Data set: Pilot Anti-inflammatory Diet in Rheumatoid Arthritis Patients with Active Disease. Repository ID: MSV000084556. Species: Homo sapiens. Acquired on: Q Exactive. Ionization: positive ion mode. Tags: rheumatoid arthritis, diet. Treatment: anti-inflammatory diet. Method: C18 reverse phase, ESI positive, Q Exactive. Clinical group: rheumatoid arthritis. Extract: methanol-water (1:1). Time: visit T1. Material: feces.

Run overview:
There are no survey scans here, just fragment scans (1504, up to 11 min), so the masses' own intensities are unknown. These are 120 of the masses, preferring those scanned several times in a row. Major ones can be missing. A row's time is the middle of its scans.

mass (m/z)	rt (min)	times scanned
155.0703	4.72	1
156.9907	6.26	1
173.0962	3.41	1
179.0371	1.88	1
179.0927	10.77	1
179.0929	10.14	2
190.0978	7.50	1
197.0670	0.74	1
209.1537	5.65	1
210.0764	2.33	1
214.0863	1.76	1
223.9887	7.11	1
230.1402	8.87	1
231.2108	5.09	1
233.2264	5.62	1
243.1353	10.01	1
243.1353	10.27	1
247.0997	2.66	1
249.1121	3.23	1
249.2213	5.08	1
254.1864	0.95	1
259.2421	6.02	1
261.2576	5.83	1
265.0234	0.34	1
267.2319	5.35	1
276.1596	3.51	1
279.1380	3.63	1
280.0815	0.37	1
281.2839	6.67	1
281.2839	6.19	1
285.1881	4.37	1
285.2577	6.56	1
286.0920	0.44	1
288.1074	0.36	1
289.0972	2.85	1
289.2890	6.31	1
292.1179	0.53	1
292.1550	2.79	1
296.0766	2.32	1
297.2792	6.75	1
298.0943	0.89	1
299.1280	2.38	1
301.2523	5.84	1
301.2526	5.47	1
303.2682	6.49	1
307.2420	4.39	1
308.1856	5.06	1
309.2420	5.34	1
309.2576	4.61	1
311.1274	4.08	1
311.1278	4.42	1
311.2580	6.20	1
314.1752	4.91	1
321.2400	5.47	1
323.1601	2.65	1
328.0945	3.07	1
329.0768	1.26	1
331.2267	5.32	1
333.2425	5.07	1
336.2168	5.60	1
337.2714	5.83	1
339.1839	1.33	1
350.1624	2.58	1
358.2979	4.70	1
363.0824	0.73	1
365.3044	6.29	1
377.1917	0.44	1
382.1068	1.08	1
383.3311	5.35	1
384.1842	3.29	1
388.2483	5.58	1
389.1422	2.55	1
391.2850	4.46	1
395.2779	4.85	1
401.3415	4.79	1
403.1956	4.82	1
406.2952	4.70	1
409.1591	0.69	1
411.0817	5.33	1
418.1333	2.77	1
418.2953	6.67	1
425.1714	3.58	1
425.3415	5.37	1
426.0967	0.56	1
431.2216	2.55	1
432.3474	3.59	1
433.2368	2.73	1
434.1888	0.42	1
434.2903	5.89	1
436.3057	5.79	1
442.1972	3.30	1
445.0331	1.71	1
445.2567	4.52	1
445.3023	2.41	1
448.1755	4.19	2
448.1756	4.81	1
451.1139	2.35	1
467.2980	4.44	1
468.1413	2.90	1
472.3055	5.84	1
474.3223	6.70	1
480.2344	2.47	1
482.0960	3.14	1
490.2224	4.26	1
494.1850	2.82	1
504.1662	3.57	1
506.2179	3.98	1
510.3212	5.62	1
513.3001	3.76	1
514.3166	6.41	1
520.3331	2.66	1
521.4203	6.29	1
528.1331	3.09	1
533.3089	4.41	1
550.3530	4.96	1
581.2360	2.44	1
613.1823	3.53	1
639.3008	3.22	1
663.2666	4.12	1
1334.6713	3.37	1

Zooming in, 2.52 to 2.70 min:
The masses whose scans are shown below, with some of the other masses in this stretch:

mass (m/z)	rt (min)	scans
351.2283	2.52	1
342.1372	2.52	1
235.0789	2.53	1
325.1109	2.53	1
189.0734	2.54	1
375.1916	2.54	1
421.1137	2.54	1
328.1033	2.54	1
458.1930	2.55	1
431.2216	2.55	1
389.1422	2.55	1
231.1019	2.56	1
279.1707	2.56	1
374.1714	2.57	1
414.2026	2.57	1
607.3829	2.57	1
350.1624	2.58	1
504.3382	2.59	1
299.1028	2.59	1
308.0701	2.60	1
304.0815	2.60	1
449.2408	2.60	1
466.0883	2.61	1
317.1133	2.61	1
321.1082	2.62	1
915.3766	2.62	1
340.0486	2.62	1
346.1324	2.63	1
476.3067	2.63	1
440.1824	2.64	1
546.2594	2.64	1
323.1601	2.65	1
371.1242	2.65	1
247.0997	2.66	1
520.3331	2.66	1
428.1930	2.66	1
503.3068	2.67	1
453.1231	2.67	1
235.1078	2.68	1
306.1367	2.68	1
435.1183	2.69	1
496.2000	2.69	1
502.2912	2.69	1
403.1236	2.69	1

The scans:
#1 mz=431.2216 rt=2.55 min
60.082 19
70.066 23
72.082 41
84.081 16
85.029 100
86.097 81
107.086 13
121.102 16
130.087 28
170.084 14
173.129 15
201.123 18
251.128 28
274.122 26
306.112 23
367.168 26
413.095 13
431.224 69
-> Low-mass fragments fit 173.129 C8H17N2O2+, 130.087 C6H12NO2+, 121.102 C9H13+, 107.086 C8H11+, 86.097 C5H12N+, 85.029 C4H5O2+, 84.081 C5H10N+. No formula scored well. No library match.

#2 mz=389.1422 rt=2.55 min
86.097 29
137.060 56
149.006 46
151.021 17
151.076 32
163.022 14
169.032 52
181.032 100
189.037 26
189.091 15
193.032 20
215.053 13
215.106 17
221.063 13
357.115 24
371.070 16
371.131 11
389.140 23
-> Low-mass fragments fit 137.060 C8H9O2+. No formula scored well. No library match.

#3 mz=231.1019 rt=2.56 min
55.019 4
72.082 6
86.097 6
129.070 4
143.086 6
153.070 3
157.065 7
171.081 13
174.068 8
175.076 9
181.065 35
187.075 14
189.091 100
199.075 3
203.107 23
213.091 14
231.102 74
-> The ion is C14H15O3+.
Annotated peaks: 129.070 = C10H9+ | 143.086 = C11H11+ | 157.065 = C11H9O+ | 171.081 = C12H11O+ | 175.076 = C11H11O2+ | 181.065 = C13H9O+ | 187.075 = C12H11O2+ | 189.091 = C12H13O2+ | 203.107 = C13H15O2+ | 213.091 = C14H13O2+ | 231.102 = precursor

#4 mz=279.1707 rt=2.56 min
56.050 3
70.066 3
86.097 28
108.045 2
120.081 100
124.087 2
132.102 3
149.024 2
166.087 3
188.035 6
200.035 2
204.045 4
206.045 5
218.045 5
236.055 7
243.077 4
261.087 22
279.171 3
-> Tentatively H-Phe-Leu-OH, CC(C)CC(NC(=O)C(N)Cc1ccccc1)C(=O)O or a related isomer (C15H22N2O3, [M+H]+). Class: Carboxylic acids and derivatives.
Annotated peaks: 86.097 = C5H12N+ | 120.081 = C8H10N+ | 279.171 = precursor

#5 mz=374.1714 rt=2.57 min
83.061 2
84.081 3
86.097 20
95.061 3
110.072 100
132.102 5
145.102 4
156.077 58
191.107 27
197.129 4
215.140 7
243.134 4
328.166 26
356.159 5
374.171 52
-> Likely formula C19H23N3O5 ([M+H]+, ion C19H24N3O5+).
Structure candidates for C19H23N3O5 [M+H]+, most likely first: 0.14 CC(Cc1ccc(C(C)C(=O)NC(Cc2cnc[nH]2)C(=O)O)cc1)C(=O)O (in silico) | 0.86 not listed
Annotated peaks: 86.097 = C5H12N+ | 110.072 = C5H8N3+ | 132.102 = C6H14NO2+ | 145.102 = C11H13+ | 156.077 = C6H10N3O2+ | 191.107 = C12H15O2+ | 215.140 = C10H19N2O3+ | 243.134 = C11H19N2O4+ | 328.166 = C18H22N3O3+ | 374.171 = precursor

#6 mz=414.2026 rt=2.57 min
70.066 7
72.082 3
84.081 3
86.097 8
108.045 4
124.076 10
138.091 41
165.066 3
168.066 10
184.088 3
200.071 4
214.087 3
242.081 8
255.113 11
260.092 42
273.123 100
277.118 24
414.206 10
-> Tentative formulas, best first: C22H28N3O5+, score 0.72. If right, neutral C22H27N3O5, [M+H]+. Assuming C22H28N3O5+: assigned product ions: 277.118 C14H17N2O4+, 273.123 C15H17N2O3+, 260.092 C14H14NO4+, 255.113 C15H15N2O2+, 242.081 C14H12NO3+, 200.071 C12H10NO2+, 168.066 C8H10NO3+, 138.091 C8H12NO+, 124.076 C7H10NO+, 108.045 C6H6NO+, 86.097 C5H12N+, 70.066 C4H8N+. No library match.

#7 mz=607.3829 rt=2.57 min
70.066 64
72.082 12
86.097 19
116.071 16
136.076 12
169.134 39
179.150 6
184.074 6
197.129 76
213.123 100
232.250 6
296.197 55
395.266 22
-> Tentatively CC(C)C(NC(=O)C1CCCN1)C(=O)NC(C(=O)NC(C(=O)N1CCCC1C(=O)N1CCCC1C(=O)O)C(C)C)C(C)C or a related isomer (C30H50N6O7, [M+H]+).
Annotated peaks: 70.066 = C4H8N+ | 72.082 = C4H10N+ | 86.097 = C5H12N+ | 116.071 = C5H10NO2+ | 136.076 = C8H10NO+ | 169.134 = C9H17N2O+ | 179.150 = C6H19N4O2+ | 197.129 = C10H17N2O2+ | 213.123 = C10H17N2O3+ | 232.250 = C11H30N5+ | 296.197 = C15H26N3O3+ | 395.266 = C20H35N4O4+

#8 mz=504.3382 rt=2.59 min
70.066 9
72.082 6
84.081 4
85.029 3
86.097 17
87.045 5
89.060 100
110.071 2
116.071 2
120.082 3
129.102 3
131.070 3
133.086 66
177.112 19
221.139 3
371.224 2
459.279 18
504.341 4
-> Tentatively CCOCCOCCOCCOCCOCCOCCOCCOCCOCCOCCO (C22H46O11, [M+NH4]+). Class: Organooxygen compounds.
Structure candidates for C22H46O11 [M+NH4]+, most likely first: 0.62 CCOCCOCCOCCOCCOCCOCCOCCOCCOCCOCCO | 0.03 OCCOCCOCCOCCOCCCCOCCOCCOCCOCCOCCO | 0.35 not listed
Annotated peaks: 87.045 = C4H7O2+ | 89.060 = C4H9O2+ | 133.086 = C6H13O3+ | 177.112 = C8H17O4+ | 504.341 = precursor

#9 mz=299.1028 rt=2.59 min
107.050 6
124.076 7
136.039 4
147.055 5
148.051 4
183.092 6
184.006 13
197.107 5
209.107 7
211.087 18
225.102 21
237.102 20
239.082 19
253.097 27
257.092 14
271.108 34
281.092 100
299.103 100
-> The ion is C16H15N2O4+.
Annotated peaks: 107.050 = C7H7O+ | 124.076 = C7H10NO+ | 136.039 = C7H6NO2+ | 147.055 = C8H7N2O+ | 183.092 = C12H11N2+ | 197.107 = C13H13N2+ | 209.107 = C14H13N2+ | 211.087 = C13H11N2O+ | 225.102 = C14H13N2O+ | 237.102 = C15H13N2O+ | 239.082 = C14H11N2O2+ | 253.097 = C15H13N2O2+ | 257.092 = C14H13N2O3+ | 271.108 = C15H15N2O3+ | 281.092 = C16H13N2O3+ | 299.103 = precursor

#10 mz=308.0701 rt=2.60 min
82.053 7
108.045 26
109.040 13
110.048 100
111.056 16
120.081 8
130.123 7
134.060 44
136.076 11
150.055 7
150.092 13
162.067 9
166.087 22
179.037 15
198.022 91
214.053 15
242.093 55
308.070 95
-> Tentatively N-[4-[(3-hydroxy-2-pyridinyl)sulfamoyl]phenyl]acetamide, CC(=O)Nc1ccc(S(=O)(=O)Nc2ncccc2O)cc1 (C13H13N3O4S, [M+H]+). Class: Benzene and substituted derivatives.
Structure candidates for C13H13N3O4S [M+H]+, most likely first: 0.62 N-[4-[(3-hydroxy-2-pyridinyl)sulfamoyl]phenyl]acetamide, CC(=O)Nc1ccc(S(=O)(=O)Nc2ncccc2O)cc1 | 0.08 N-[4-[(5-hydroxy-2-pyridinyl)sulfamoyl]phenyl]acetamide, CC(=O)Nc1ccc(S(=O)(=O)Nc2ccc(O)cn2)cc1 | 0.30 not listed
Annotated peaks: 108.045 = C6H6NO+ | 109.040 = C5H5N2O+ | 110.048 = C5H6N2O+• | 111.056 = C5H7N2O+ | 120.081 = C8H10N+ | 134.060 = C8H8NO+ | 136.076 = C8H10NO+ | 150.055 = C8H8NO2+ | 150.092 = C9H12NO+ | 162.067 = C8H8N3O+ | 166.087 = C9H12NO2+ | 198.022 = C8H8NO3S+ | 214.053 = C9H12NO3S+ | 242.093 = C13H12N3O2+ | 308.070 = precursor

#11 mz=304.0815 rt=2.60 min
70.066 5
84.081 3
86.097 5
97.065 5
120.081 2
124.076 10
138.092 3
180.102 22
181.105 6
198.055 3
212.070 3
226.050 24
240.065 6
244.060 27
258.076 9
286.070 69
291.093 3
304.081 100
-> Tentative composition C15H14NO6+.

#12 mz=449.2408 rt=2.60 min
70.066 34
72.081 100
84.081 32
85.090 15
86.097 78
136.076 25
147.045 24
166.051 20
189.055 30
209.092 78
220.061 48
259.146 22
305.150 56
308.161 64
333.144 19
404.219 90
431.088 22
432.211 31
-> Likely formula C22H32N4O6 ([M+H]+, ion C22H33N4O6+). Class: Carboxylic acids and derivatives.
Annotated peaks: 70.066 = C4H8N+ | 72.081 = C4H10N+ | 84.081 = C5H10N+ | 86.097 = C5H12N+ | 136.076 = C8H10NO+ | 147.045 = C9H7O2+ | 166.051 = C8H8NO3+ | 189.055 = C11H9O3+ | 209.092 = C10H13N2O3+ | 220.061 = C11H10NO4+ | 259.146 = C15H19N2O2+ | 305.150 = C16H21N2O4+ | 308.161 = C15H22N3O4+ | 404.219 = C21H30N3O5+

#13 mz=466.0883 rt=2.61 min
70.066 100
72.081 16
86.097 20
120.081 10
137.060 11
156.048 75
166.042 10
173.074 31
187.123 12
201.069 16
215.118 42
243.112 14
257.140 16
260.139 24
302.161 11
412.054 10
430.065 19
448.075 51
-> Low-mass fragments fit 120.081 C8H10N+, 86.097 C5H12N+. No formula scored well. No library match.

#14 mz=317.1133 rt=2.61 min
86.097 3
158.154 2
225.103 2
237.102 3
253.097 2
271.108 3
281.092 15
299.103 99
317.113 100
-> The ion is C16H17N2O5+.
Annotated peaks: 281.092 = C16H13N2O3+ | 299.103 = C16H15N2O4+ | 317.113 = precursor

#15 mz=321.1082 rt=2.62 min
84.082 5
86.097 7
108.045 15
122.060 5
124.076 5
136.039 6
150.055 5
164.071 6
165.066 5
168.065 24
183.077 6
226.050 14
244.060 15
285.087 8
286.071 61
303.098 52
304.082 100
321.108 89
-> The ion is C15H17N2O6+.
Annotated peaks: 84.082 = C5H10N+ | 86.097 = C5H12N+ | 108.045 = C6H6NO+ | 122.060 = C7H8NO+ | 124.076 = C7H10NO+ | 136.039 = C7H6NO2+ | 150.055 = C8H8NO2+ | 164.071 = C9H10NO2+ | 165.066 = C8H9N2O2+ | 168.065 = C8H10NO3+ | 183.077 = C8H11N2O3+ | 226.050 = C13H8NO3+ | 244.060 = C13H10NO4+ | 285.087 = C15H13N2O4+ | 286.071 = C15H12NO5+ | 303.098 = C15H15N2O5+ | 304.082 = C15H14NO6+ | 321.108 = precursor

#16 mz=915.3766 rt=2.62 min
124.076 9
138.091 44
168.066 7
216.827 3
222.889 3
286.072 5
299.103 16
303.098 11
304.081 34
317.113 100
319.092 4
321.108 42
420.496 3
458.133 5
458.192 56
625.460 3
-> The ion at 458.192 would be the monomer if this is a proton-bound dimer. Low-mass fragments fit 168.066 C8H10NO3+, 138.091 C8H12NO+, 124.076 C7H10NO+. No formula scored well. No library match.

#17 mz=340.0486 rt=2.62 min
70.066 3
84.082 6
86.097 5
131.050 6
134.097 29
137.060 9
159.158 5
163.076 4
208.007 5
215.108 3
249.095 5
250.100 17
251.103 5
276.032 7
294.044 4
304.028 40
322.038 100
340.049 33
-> Mass differences fit H2O to 322.038, 2 H2O to 304.028. Tentative formulas, best first: C14H14NO7S+, score 0.87. If right, neutral C14H13NO7S, [M+H]+. Assuming C14H14NO7S+: peaks explained: 322.038 C14H12NO6S+, 304.028 C14H10NO5S+, 208.007 C9H6NO3S+, 163.076 C10H11O2+, 137.060 C8H9O2+, 131.050 C9H7O+. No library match.

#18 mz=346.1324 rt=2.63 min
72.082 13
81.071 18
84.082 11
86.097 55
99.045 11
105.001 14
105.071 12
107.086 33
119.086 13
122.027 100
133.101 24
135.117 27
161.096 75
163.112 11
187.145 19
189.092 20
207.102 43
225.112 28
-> Low-mass fragments fit 163.112 C11H15O+, 161.096 C11H13O+, 135.117 C10H15+, 133.101 C10H13+, 119.086 C9H11+, 107.086 C8H11+, 86.097 C5H12N+. Tentative formulas, best first: C15H24NO6S+, score 0.43. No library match.

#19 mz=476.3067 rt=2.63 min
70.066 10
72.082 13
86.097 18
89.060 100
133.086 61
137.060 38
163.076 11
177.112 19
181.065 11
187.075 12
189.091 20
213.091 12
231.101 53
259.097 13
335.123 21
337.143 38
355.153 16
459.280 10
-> [M+NH4]+ of C20H42O11, probably decaethylene glycol, OCCOCCOCCOCCOCCOCCOCCOCCOCCOCCO. Class: Organooxygen compounds.
Structure candidates for C20H42O11 [M+NH4]+, most likely first: 0.85 decaethylene glycol, OCCOCCOCCOCCOCCOCCOCCOCCOCCOCCO | 0.15 not listed
Annotated peaks: 89.060 = C4H9O2+ | 133.086 = C6H13O3+ | 137.060 = C8H9O2+ | 163.076 = C10H11O2+ | 177.112 = C8H17O4+ | 181.065 = C13H9O+ | 189.091 = C12H13O2+ | 213.091 = C14H13O2+ | 231.101 = C14H15O3+ | 459.280 = C20H43O11+

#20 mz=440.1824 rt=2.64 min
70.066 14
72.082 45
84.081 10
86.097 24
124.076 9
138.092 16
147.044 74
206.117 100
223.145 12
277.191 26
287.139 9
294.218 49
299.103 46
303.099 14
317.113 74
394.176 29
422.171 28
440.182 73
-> Low-mass fragments fit 138.092 C8H12NO+, 124.076 C7H10NO+, 84.081 C5H10N+. Tentative formulas, best first: C23H26N3O6+, score 0.31. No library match.

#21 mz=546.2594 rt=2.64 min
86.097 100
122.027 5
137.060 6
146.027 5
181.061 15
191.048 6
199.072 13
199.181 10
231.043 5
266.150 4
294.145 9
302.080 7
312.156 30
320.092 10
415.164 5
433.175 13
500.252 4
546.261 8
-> Tentative composition C23H40N5O8S+.
Annotated peaks: 86.097 = C5H12N+ | 122.027 = C3H8NO2S+ | 137.060 = C8H9O2+ | 146.027 = C5H8NO2S+ | 181.061 = C8H9N2O3+ | 191.048 = C6H11N2O3S+ | 199.072 = C8H11N2O4+ | 199.181 = C11H23N2O+ | 231.043 = C8H11N2O4S+ | 266.150 = C13H20N3O3+ | 312.156 = C14H22N3O5+ | 320.092 = C11H18N3O6S+ | 433.175 = C17H29N4O7S+ | 546.261 = precursor

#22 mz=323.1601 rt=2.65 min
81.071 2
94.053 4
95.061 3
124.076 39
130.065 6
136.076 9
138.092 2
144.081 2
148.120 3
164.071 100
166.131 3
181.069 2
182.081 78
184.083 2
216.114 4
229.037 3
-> Tentative composition C16H23N2O5+.
Annotated peaks: 124.076 = C7H10NO+ | 130.065 = C9H8N+ | 136.076 = C8H10NO+ | 164.071 = C9H10NO2+ | 182.081 = C9H12NO3+

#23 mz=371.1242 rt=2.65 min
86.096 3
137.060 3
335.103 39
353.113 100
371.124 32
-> Mass differences fit H2O to 353.113, 2 H2O to 335.103. Tentative formulas, best first: C19H19N2O6+, score 0.74. If right, neutral C19H18N2O6, [M+H]+. Assuming C19H19N2O6+: fragments: 353.113 C19H17N2O5+, 335.103 C19H15N2O4+. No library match.

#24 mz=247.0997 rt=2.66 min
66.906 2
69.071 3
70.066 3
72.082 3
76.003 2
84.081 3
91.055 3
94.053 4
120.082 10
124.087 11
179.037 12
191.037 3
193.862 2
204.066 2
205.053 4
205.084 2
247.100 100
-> Mass differences fit C3H6 to 205.053, C4H8 to 191.037, C5H8 to 179.037. No formula scored well. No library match.

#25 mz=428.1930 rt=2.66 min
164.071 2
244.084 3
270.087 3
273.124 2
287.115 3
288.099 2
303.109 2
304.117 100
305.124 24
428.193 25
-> No formula scored well. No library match.

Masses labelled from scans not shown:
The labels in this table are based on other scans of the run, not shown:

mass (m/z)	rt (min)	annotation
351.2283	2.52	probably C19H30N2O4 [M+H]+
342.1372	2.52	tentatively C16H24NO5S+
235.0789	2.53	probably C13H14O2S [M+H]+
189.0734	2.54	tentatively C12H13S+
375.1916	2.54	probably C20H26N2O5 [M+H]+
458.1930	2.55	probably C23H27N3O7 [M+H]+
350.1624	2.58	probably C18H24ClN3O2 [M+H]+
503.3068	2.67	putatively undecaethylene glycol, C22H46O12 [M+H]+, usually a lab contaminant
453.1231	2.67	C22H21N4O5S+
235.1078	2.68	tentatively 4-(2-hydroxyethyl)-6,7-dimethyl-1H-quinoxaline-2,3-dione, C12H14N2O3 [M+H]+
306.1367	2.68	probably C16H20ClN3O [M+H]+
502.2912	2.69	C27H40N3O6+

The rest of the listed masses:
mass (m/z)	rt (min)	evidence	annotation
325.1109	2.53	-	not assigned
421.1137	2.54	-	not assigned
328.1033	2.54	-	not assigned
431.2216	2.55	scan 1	not assigned
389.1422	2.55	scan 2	not assigned
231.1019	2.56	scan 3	C14H15O3+
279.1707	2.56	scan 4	tentatively H-Phe-Leu-OH or an isomer, C15H22N2O3 [M+H]+
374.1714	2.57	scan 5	probably C19H23N3O5 [M+H]+
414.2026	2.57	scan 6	not assigned
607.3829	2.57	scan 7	tentatively CC(C)C(NC(=O)C1CCCN1)C(=O)NC(C(=O)NC(C(=O)N1CCCC1C(=O)N1CCCC1C(=O)O)C(C)C)C(C)C or an isomer, C30H50N6O7 [M+H]+
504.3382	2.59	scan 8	tentatively CCOCCOCCOCCOCCOCCOCCOCCOCCOCCOCCO, C22H46O11 [M+NH4]+, usually a lab contaminant
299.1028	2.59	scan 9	C16H15N2O4+
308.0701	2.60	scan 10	tentatively N-[4-[(3-hydroxy-2-pyridinyl)sulfamoyl]phenyl]acetamide, C13H13N3O4S [M+H]+
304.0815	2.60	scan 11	tentatively C15H14NO6+
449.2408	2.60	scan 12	probably C22H32N4O6 [M+H]+
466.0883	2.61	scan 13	not assigned
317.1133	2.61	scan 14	C16H17N2O5+
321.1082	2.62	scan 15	C15H17N2O6+
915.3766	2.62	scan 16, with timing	probably [2M+H]+ of the molecule that gives 458.1930 (C23H27N3O7)
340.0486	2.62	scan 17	not assigned
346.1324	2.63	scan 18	not assigned
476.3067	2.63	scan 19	likely decaethylene glycol, C20H42O11 [M+NH4]+, usually a lab contaminant
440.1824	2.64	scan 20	not assigned
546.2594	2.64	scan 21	tentatively C23H40N5O8S+
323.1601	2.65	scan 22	tentatively C16H23N2O5+
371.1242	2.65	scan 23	not assigned
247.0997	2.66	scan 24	not assigned
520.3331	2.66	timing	probably [M+NH4]+ of the molecule that gives 503.3068 (putatively undecaethylene glycol), usually a lab contaminant
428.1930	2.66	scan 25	not assigned
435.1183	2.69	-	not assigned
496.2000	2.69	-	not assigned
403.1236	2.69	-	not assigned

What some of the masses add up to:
- At 2.55 min, 2 masses probably come from one molecule, C23H27N3O7: 458.1930 [M+H]+ and 915.3766 [2M+H]+.
- At 2.67 min, 2 masses probably come from one molecule, putatively undecaethylene glycol (C22H46O12), usually a lab contaminant: 503.3068 [M+H]+ and 520.3331 [M+NH4]+.